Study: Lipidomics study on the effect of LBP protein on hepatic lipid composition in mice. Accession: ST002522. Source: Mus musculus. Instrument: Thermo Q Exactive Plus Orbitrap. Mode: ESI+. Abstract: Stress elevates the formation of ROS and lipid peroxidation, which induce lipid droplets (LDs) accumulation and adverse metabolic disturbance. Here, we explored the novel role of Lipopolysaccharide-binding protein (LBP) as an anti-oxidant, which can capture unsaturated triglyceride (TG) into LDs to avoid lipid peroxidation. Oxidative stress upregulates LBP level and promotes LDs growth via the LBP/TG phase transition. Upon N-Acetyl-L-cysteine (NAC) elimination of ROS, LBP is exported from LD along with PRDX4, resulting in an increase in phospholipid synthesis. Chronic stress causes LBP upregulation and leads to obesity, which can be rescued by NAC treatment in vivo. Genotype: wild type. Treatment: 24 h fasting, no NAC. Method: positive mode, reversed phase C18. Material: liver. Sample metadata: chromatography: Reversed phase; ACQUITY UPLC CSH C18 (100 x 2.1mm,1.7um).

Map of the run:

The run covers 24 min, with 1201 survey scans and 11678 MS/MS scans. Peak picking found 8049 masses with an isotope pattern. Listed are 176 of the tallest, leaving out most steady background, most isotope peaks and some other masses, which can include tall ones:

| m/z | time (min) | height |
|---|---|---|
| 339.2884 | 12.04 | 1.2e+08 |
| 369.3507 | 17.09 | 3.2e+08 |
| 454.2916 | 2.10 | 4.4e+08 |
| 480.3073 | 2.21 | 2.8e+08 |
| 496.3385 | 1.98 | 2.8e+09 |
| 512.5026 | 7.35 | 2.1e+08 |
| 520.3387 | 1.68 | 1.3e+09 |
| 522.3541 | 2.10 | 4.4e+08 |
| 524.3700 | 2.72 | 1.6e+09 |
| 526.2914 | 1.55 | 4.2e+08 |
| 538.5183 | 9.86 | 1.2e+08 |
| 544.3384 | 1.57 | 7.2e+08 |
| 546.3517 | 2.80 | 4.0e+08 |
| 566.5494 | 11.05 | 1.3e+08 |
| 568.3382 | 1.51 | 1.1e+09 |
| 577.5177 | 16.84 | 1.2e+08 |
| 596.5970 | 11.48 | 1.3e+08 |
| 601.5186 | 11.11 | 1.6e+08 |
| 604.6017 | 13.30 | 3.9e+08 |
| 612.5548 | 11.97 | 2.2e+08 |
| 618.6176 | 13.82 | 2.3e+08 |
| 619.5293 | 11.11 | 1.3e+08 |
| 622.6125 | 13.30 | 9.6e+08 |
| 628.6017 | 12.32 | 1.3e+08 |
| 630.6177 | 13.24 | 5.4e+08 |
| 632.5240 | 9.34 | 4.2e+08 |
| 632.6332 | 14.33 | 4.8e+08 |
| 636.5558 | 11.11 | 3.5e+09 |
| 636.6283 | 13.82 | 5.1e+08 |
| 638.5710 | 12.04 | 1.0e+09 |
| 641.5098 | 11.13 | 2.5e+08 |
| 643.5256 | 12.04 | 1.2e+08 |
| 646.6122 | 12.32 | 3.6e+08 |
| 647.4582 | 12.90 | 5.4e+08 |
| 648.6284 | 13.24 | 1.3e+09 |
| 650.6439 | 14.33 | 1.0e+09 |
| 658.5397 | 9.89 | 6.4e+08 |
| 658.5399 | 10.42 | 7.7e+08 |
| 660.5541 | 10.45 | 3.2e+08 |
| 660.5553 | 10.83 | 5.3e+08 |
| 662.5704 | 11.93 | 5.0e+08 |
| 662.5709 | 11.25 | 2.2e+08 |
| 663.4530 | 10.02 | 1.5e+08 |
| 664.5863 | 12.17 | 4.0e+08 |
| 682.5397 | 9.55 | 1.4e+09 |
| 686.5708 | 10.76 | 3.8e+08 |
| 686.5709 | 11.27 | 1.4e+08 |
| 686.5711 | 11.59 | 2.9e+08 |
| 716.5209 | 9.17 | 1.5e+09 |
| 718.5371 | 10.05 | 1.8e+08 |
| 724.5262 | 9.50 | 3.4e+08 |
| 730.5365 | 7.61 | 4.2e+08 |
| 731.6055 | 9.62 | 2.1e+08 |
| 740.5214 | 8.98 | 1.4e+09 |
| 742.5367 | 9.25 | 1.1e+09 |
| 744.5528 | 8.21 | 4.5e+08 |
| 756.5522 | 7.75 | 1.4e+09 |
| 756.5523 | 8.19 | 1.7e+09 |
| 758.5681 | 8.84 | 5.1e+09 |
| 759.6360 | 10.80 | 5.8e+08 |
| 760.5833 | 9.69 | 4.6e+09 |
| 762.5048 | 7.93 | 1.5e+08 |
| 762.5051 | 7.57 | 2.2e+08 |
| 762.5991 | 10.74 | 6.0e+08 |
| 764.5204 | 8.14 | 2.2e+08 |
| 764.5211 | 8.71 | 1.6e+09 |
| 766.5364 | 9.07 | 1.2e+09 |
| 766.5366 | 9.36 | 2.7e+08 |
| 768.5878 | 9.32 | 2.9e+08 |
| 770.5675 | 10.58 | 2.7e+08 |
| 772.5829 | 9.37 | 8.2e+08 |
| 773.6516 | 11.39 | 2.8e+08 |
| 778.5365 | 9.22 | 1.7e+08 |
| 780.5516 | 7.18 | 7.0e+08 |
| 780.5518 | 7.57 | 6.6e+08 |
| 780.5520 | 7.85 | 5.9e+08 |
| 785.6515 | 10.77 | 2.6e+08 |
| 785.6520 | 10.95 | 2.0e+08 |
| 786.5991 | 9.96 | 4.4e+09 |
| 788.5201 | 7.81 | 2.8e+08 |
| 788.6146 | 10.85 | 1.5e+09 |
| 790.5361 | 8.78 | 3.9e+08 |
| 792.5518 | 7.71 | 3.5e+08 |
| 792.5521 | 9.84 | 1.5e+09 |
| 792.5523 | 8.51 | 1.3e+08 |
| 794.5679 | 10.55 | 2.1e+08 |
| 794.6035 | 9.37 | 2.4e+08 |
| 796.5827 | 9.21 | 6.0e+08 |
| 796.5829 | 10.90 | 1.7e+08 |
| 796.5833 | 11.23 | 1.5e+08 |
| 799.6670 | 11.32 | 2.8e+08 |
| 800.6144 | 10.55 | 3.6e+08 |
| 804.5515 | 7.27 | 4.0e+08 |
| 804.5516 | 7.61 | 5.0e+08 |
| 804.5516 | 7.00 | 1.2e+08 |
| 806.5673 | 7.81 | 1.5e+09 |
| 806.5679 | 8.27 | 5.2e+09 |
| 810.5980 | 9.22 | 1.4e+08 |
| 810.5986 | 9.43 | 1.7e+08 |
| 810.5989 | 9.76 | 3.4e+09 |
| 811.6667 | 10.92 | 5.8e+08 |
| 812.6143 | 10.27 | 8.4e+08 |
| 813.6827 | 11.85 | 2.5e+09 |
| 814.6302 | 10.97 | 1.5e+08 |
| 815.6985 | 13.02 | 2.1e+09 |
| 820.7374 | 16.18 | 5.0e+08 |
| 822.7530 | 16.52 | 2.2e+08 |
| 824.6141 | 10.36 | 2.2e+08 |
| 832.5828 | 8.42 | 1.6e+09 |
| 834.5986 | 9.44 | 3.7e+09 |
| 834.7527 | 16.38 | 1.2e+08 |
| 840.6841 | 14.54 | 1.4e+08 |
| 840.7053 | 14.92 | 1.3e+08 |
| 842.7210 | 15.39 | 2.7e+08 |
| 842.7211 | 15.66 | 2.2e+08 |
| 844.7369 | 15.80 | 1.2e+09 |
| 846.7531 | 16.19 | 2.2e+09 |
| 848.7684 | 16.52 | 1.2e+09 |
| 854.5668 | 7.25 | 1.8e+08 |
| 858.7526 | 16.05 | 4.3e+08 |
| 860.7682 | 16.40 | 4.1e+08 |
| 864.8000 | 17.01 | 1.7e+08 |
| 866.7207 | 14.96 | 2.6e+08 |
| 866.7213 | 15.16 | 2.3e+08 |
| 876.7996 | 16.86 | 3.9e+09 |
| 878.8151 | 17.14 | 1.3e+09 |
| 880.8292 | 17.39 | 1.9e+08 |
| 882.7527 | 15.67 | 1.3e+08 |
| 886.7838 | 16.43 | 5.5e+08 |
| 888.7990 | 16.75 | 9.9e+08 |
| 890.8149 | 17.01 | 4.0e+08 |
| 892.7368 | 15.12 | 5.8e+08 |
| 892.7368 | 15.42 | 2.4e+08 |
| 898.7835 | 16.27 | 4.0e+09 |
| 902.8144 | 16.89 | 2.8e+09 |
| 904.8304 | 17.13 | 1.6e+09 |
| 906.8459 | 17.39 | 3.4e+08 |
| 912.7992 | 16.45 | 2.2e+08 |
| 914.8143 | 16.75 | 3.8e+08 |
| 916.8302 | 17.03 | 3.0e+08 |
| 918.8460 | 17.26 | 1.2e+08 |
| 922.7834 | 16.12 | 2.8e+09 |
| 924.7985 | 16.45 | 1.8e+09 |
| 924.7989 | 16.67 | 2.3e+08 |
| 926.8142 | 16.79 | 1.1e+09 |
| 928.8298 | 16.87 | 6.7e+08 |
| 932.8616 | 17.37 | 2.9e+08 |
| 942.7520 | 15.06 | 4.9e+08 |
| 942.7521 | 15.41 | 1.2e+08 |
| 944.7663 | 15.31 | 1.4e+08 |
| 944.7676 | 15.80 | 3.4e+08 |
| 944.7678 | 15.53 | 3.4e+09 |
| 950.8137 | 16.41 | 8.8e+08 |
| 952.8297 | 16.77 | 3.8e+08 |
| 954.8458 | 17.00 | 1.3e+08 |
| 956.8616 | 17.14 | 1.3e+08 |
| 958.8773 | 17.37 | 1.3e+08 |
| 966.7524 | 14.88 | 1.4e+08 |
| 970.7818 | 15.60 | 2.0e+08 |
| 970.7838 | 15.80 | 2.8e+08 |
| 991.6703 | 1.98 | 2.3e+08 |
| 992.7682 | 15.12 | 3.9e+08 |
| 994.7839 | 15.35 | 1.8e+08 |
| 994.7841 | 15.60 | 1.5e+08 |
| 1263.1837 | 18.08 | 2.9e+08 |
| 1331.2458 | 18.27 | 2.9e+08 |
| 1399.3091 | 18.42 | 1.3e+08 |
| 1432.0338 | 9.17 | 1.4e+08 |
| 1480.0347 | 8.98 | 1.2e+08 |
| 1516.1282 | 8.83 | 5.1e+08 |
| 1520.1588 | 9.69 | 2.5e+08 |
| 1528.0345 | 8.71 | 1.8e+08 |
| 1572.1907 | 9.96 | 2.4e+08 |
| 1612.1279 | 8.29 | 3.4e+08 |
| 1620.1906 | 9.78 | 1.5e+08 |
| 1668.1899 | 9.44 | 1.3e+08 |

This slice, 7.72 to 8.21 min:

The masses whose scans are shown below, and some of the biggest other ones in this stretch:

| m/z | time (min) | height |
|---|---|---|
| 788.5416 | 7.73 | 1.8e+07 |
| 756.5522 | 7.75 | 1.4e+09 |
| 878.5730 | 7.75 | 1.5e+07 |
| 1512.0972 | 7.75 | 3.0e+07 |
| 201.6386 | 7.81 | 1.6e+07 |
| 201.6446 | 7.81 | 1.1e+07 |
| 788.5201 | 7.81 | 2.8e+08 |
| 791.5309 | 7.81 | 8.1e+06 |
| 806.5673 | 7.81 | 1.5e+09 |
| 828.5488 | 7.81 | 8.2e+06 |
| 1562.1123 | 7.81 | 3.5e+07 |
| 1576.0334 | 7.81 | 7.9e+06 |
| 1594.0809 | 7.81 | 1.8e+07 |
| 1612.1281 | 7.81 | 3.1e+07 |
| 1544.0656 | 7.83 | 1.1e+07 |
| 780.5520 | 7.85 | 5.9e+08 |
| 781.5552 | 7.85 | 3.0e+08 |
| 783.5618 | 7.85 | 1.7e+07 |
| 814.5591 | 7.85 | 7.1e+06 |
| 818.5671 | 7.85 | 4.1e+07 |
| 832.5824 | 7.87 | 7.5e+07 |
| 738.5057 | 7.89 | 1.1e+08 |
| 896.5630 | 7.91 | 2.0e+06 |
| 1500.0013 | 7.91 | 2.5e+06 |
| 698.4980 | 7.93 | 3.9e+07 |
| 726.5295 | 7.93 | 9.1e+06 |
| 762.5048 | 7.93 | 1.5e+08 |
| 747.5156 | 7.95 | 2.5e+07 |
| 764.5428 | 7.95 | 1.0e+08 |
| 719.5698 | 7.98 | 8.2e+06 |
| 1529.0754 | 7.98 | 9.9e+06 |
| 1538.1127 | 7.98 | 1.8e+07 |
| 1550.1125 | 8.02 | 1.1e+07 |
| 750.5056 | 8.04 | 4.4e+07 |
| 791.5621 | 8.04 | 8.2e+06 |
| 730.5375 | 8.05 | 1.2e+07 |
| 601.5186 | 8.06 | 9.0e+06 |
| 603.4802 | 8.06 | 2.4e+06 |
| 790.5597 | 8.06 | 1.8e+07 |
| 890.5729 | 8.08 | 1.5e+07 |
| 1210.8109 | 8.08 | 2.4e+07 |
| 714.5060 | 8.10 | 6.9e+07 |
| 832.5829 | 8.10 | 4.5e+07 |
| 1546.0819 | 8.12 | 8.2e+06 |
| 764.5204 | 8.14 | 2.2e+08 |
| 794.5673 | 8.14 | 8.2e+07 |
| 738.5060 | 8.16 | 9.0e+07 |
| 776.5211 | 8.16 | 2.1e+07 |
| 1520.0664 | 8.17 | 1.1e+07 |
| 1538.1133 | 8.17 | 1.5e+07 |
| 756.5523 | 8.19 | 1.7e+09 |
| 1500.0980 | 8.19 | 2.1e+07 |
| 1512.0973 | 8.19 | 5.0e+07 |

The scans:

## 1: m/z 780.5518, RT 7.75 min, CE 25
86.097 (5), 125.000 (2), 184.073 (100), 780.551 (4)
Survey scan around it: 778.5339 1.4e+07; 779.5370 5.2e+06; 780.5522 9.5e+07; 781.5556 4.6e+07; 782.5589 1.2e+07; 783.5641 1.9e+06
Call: Ion C44H79NO8P+, likely [M+H]+ of C44H78NO8P; structure open. Confidence 1.00. Class: Glycerophospholipids.
Peak assignments:
- 86.097 = C5H12N+
- 184.073 = C5H15NO4P+
- 780.551 = C44H79NO8P+ precursor

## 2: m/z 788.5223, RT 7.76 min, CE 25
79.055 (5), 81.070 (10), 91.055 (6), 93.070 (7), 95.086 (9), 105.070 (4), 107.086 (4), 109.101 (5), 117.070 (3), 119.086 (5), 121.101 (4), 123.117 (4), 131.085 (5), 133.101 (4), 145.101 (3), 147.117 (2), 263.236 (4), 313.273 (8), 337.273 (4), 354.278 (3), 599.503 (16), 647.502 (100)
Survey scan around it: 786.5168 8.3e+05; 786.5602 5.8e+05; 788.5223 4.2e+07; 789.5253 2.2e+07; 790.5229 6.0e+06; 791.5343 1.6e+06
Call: [M+H]+ of PE 40:8, C45H74NO8P (rule-based lipid annotation).
Peak assignments:
- 79.055 = C6H7+
- 81.070 = C6H9+
- 91.055 = C7H7+
- 93.070 = C7H9+
- 95.086 = C7H11+
- 105.070 = C8H9+
- 109.101 = C8H13+
- 119.086 = C9H11+
- 131.085 = C10H11+
- 133.101 = C10H13+
- 313.273 = C19H37O3+
- 599.503 = C39H67O4+ (loss of C6H8NO4P)

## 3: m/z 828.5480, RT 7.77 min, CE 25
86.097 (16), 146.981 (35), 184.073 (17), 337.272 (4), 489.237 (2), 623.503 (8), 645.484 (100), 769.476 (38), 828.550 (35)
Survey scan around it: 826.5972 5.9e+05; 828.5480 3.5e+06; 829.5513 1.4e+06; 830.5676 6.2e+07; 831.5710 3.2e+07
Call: Ion C46H80NNaO8P+, likely [M+Na]+ of C46H80NO8P; structure open. Confidence 0.98. Class: Glycerophospholipids.
Peak assignments:
- 86.097 = C5H12N+
- 146.981 = C2H5NaO4P+
- 337.272 = C19H38NaO3+
- 769.476 = C43H71NaO8P+ (loss of C3H9N)
- 828.550 = C46H80NNaO8P+ precursor

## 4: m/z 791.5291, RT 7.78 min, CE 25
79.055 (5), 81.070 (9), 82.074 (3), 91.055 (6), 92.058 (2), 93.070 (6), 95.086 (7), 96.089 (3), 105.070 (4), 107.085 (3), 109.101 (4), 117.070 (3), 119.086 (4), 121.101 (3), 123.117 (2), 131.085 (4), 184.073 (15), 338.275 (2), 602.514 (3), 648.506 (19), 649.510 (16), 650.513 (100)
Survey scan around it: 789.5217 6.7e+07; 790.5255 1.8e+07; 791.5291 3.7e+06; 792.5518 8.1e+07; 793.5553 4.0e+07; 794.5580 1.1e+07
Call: Losses from the precursor: C2H8NO4P to 650.513. Fragments with one fitting formula: 95.086 C7H11+, 93.070 C7H9+, 91.055 C7H7+, 81.070 C6H9+.

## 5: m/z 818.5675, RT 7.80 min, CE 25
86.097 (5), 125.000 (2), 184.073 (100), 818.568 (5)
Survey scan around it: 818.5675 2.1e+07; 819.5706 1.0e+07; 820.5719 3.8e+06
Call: Ion C47H81NO8P+, likely [M+H]+ of C47H80NO8P; structure open. Confidence 0.94. Class: Glycerophospholipids.
Peak assignments:
- 86.097 = C5H12N+
- 184.073 = C5H15NO4P+
- 818.568 = C47H81NO8P+ precursor

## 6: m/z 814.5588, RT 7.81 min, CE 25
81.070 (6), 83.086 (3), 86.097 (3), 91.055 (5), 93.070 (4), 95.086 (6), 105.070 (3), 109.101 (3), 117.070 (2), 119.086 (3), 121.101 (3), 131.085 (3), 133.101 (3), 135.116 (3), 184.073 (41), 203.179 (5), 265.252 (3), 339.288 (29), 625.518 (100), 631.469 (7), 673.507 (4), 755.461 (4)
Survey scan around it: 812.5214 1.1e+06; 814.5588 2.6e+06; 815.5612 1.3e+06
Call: Ion formula C44H81NO10P+; adduct and structure open. Confidence 0.94. Class: Glycerophospholipids.
Peak assignments:
- 81.070 = C6H9+
- 91.055 = C7H7+
- 95.086 = C7H11+
- 184.073 = C5H15NO4P+
- 203.179 = C15H23+
- 339.288 = C21H39O3+
- 631.469 = C35H68O7P+ (loss of C9H13NO3)

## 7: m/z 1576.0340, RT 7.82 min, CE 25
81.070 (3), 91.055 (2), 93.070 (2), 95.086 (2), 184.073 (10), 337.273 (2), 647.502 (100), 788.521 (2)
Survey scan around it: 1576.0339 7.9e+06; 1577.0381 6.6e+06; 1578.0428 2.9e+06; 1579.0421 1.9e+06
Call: Appears at about the same time as scan 2, and together they fit one molecule, C45H74NO8P, as [M+H]+ there and [2M+H]+ here. That would make the ion C90H149N2O16P2+.

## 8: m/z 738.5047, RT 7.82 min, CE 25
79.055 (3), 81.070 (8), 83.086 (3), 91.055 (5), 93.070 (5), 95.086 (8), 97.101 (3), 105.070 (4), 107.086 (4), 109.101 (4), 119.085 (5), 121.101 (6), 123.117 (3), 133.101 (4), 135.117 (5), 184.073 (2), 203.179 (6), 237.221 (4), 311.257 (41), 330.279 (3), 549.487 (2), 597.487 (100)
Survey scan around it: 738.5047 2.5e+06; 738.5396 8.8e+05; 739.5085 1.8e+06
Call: phosphatidylethanolamine; PE 36:5; C41H72NO8P; [M+H]+. Sum composition; the individual chains are not resolved.
Peak assignments:
- 81.070 = C6H9+
- 91.055 = C7H7+
- 93.070 = C7H9+
- 95.086 = C7H11+
- 119.085 = C9H11+
- 121.101 = C9H13+
- 135.117 = C10H15+
- 203.179 = C15H23+
- 237.221 = C16H29O+
- 311.257 = C19H35O3+

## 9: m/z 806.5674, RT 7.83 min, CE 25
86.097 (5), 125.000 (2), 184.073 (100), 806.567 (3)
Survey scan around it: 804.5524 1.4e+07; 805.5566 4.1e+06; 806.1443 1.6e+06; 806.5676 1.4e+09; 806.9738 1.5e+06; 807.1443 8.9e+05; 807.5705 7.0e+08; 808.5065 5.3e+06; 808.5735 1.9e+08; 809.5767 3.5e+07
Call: Elutes with scan 3, and the two masses fit one molecule, C46H80NO8P, as [M+Na]+ there and [M+H]+ here. Lipid PC 38:6 (C46H80NO8P, [M+H]+); chains and positions are not fixed. Confidence 0.97.
Peak assignments:
- 86.097 = C5H12N+
- 184.073 = C5H15NO4P+
- 806.567 = C46H81NO8P+ precursor

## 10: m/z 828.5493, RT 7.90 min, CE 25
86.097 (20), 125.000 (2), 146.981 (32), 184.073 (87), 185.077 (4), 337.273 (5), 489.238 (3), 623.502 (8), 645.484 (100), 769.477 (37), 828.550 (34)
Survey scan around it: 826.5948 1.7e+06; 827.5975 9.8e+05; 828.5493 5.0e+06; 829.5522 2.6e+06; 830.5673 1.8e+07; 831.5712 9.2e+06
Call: Appears at about the same time as scan 9, and the two masses fit one molecule, C46H80NO8P, as [M+H]+ there and [M+Na]+ here. That would make the ion C46H80NNaO8P+.
Peak assignments:
- 86.097 = C5H12N+
- 146.981 = C2H5NaO4P+
- 769.477 = C43H71NaO8P+ (loss of C3H9N)
- 828.550 = C46H80NNaO8P+ precursor

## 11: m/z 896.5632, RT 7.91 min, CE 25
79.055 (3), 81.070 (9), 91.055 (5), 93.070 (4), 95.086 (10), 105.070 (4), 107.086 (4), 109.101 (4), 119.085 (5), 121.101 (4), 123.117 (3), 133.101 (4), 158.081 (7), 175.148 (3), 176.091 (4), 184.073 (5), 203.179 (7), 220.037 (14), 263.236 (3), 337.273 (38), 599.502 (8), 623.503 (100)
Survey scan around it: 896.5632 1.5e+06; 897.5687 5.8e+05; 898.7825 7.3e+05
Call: Fragments with one fitting formula: 119.085 C9H11+, 95.086 C7H11+, 91.055 C7H7+, 81.070 C6H9+.

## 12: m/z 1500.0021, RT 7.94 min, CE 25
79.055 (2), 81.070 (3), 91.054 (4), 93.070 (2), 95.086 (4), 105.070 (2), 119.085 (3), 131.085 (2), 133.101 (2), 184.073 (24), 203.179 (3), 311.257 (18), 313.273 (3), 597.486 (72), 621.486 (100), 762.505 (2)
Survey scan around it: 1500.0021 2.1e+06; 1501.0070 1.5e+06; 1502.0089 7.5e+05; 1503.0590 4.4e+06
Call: Ion formula C84H145N2O16P2+; adduct and structure open. This ion alone may not settle the call. Much of the strong signal is not assigned to this ion.

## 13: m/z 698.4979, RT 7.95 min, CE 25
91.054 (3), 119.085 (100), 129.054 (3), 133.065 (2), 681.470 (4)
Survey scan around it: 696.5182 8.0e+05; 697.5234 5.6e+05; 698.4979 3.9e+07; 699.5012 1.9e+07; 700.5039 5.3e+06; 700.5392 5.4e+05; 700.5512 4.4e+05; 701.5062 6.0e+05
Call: Ion C42H68NO7+, likely [M+NH4]+ of C42H64O7; structure open. Confidence 0.71.
Chance of each structure for C42H64O7 [M+NH4]+:
- CCCCCCCCCCCCCCCCCC(=O)OCC(O)C1OC(c2ccc(C)c(C)c2)OC2COC(c3ccc(C)c(C)c3)OC21: 0.33
- other: 0.67
Peak assignments:
- 119.085 = C9H11+

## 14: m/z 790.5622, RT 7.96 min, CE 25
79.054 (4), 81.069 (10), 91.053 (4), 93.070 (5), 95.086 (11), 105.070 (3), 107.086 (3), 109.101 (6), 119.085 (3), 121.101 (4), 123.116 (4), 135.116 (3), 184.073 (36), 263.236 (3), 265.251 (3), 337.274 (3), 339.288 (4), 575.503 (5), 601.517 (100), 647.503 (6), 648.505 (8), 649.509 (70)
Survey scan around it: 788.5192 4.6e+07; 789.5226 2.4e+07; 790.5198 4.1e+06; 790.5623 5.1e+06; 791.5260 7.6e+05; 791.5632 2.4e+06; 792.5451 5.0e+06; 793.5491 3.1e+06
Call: Fragments with one fitting formula: 109.101 C8H13+, 95.086 C7H11+.

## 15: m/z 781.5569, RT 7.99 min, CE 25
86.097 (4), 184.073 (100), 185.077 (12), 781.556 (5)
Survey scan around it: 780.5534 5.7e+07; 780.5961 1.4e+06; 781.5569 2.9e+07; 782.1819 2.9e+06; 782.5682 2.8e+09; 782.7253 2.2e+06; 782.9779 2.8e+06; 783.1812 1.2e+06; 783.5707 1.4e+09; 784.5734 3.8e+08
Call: Likely the lipid PC 36:5 (C44H78NO8P, [M+H]+). What was isolated is the M+1 isotope of that ion. Confidence 0.90.

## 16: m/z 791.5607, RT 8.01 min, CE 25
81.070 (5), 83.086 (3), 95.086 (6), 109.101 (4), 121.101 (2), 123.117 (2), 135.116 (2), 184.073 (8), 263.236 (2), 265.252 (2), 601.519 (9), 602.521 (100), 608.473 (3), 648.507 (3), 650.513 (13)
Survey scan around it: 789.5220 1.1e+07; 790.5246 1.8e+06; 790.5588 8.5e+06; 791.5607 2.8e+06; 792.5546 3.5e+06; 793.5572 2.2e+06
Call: Fragments with one fitting formula: 95.086 C7H11+, 81.070 C6H9+.

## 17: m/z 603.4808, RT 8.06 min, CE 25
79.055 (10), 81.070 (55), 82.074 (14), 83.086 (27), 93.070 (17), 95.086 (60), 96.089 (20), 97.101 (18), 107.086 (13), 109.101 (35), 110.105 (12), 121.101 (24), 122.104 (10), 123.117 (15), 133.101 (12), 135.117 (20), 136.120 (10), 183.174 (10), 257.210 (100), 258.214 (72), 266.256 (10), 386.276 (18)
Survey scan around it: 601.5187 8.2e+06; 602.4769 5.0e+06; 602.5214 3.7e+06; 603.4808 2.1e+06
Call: Tentative composition C37H64NO5+.

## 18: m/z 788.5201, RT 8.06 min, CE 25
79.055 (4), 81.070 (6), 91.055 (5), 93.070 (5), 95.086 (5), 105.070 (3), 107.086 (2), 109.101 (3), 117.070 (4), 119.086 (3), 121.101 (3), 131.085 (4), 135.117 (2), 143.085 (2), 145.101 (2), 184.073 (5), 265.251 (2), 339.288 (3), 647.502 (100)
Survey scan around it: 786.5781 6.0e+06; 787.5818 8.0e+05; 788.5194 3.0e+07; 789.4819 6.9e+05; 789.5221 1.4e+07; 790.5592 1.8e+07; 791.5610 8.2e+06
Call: Lipid: PE 40:8 (C45H74NO8P, [M+H]+).
Peak assignments:
- 79.055 = C6H7+
- 81.070 = C6H9+
- 91.055 = C7H7+
- 93.070 = C7H9+
- 95.086 = C7H11+

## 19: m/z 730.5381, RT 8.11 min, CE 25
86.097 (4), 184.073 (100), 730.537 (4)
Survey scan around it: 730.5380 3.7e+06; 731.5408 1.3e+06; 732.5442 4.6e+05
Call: Ion formula C40H77NO8P+; adduct and structure open. Confidence 1.00. Class: Glycerophospholipids.
Peak assignments:
- 184.073 = C5H15NO4P+
- 730.537 = C40H77NO8P+ precursor

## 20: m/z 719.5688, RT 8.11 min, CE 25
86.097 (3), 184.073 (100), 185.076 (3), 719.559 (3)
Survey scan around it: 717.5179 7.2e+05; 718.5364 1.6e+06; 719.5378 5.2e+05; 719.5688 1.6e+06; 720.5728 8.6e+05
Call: Ion C39H80N2O7P+, likely [M+H]+ of C39H79N2O7P; structure open. Confidence 0.91.
Peak assignments:
- 184.073 = C5H15NO4P+

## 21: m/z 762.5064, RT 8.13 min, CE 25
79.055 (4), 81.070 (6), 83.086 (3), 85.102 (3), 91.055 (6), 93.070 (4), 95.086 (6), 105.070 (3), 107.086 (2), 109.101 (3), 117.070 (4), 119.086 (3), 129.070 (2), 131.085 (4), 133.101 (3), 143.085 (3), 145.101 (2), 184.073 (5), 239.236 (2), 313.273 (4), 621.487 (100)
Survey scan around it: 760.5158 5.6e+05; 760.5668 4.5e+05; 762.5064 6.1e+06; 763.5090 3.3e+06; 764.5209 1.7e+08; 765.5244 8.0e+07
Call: Level 3: PE 38:7 | C43H72NO8P | [M+H]+.
Peak assignments:
- 79.055 = C6H7+
- 81.070 = C6H9+
- 91.055 = C7H7+
- 93.070 = C7H9+
- 95.086 = C7H11+
- 131.085 = C10H11+
- 313.273 = C19H37O3+

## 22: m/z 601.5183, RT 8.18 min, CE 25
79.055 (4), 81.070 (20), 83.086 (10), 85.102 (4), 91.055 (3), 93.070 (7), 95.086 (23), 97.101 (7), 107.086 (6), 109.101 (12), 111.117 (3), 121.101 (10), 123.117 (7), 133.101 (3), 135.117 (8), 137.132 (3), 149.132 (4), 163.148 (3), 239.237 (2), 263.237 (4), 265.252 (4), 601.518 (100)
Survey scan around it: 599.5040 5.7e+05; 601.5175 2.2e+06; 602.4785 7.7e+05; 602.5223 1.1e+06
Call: Ion formula C39H69O4+; adduct and structure open. Confidence 1.00. Class: Glycerolipids.
Peak assignments:
- 79.055 = C6H7+
- 81.070 = C6H9+
- 83.086 = C6H11+
- 85.102 = C6H13+
- 91.055 = C7H7+
- 93.070 = C7H9+
- 95.086 = C7H11+
- 97.101 = C7H13+
- 107.086 = C8H11+
- 109.101 = C8H13+
- 111.117 = C8H15+
- 121.101 = C9H13+
- 123.117 = C9H15+
- 133.101 = C10H13+
- 135.117 = C10H15+
- 137.132 = C10H17+
- 149.132 = C11H17+
- 163.148 = C12H19+
- 239.237 = C16H31O+
- 263.237 = C18H31O+
- 601.518 = C39H69O4+ precursor

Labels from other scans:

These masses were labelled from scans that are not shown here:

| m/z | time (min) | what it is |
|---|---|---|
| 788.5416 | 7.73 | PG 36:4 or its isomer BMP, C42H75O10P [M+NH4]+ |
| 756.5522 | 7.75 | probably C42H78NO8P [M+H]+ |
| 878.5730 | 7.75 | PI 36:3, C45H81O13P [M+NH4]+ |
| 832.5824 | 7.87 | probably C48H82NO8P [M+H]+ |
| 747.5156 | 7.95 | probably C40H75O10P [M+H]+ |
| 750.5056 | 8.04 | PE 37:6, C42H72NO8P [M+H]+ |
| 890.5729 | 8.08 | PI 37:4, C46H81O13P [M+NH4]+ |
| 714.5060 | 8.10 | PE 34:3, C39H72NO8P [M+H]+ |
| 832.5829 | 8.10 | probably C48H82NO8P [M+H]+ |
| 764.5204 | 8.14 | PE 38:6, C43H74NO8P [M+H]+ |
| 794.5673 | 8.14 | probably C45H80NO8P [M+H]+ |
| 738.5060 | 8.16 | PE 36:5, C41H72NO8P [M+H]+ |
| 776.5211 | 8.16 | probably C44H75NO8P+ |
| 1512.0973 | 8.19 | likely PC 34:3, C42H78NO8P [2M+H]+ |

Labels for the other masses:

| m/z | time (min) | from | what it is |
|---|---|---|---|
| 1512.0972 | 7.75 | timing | probably [2M+H]+ of the molecule that gives 756.5522 (C42H78NO8P) |
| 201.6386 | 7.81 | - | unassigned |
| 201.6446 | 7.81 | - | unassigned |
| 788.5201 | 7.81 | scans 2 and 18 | PE 40:8, C45H74NO8P [M+H]+ |
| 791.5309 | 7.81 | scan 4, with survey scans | probably an isotope peak of 788.5201 |
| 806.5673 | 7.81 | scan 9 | PC 38:6, C46H80NO8P [M+H]+ |
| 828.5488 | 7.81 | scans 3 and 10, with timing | probably [M+Na]+ of the molecule that gives 806.5673 (PC 38:6) |
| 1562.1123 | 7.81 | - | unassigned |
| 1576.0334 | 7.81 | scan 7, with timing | probably [2M+H]+ of the molecule that gives 788.5201 (PE 40:8) |
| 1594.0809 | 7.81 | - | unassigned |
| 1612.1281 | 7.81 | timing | probably [2M+H]+ of the molecule that gives 806.5673 (PC 38:6) |
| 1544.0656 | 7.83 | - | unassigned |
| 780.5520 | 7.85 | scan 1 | probably C44H78NO8P [M+H]+ |
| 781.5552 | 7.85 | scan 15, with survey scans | probably an isotope peak of 780.5520 |
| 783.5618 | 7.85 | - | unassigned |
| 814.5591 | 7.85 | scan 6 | C44H81NO10P+ |
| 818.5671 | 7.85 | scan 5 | probably C47H80NO8P [M+H]+ |
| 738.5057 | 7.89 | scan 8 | PE 36:5, C41H72NO8P [M+H]+ |
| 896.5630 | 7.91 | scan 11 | unassigned |
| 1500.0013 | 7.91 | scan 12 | probably C84H145N2O16P2+ (the spectrum may be mixed) |
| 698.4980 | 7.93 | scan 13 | probably C42H64O7 [M+NH4]+ |
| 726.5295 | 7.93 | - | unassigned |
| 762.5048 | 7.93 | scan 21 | PE 38:7, C43H72NO8P [M+H]+ |
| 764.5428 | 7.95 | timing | probably [M+NH4]+ of the molecule that gives 747.5156 (C40H75O10P) |
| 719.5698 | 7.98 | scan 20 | probably C39H79N2O7P [M+H]+ |
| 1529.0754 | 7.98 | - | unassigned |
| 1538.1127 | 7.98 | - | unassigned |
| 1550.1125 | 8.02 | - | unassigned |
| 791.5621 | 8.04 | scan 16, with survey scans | probably an isotope peak of 790.5597 |
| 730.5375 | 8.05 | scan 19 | C40H77NO8P+ |
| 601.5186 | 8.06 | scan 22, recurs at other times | C39H69O4+ (perhaps background, or a peak's tail) |
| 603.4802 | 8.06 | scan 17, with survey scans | probably an isotope peak of 602.4770 |
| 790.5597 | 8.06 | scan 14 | unassigned |
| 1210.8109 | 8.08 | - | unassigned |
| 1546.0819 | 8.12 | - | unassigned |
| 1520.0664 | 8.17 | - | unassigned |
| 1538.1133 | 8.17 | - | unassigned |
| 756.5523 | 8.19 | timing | probably [M+H]+ of the molecule that gives 1512.0973 (likely PC 34:3) |
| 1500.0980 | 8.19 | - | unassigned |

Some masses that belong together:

- At 7.75 min, 2 masses probably come from one molecule, C42H78NO8P: 756.5522 [M+H]+ and 1512.0972 [2M+H]+.
- At 7.81 min, 3 masses probably come from one molecule, PC 38:6 (C46H80NO8P): 806.5673 [M+H]+, 828.5488 [M+Na]+ and 1612.1281 [2M+H]+.
- At 7.81 min, 2 masses probably come from one molecule, PE 40:8 (C45H74NO8P): 788.5201 [M+H]+ and 1576.0334 [2M+H]+.
- At 7.95 min, 2 masses probably come from one molecule, C40H75O10P: 747.5156 [M+H]+ and 764.5428 [M+NH4]+.
- At 8.19 min, 2 masses probably come from one molecule, likely PC 34:3 (C42H78NO8P): 1512.0973 [2M+H]+ and 756.5523 [M+H]+.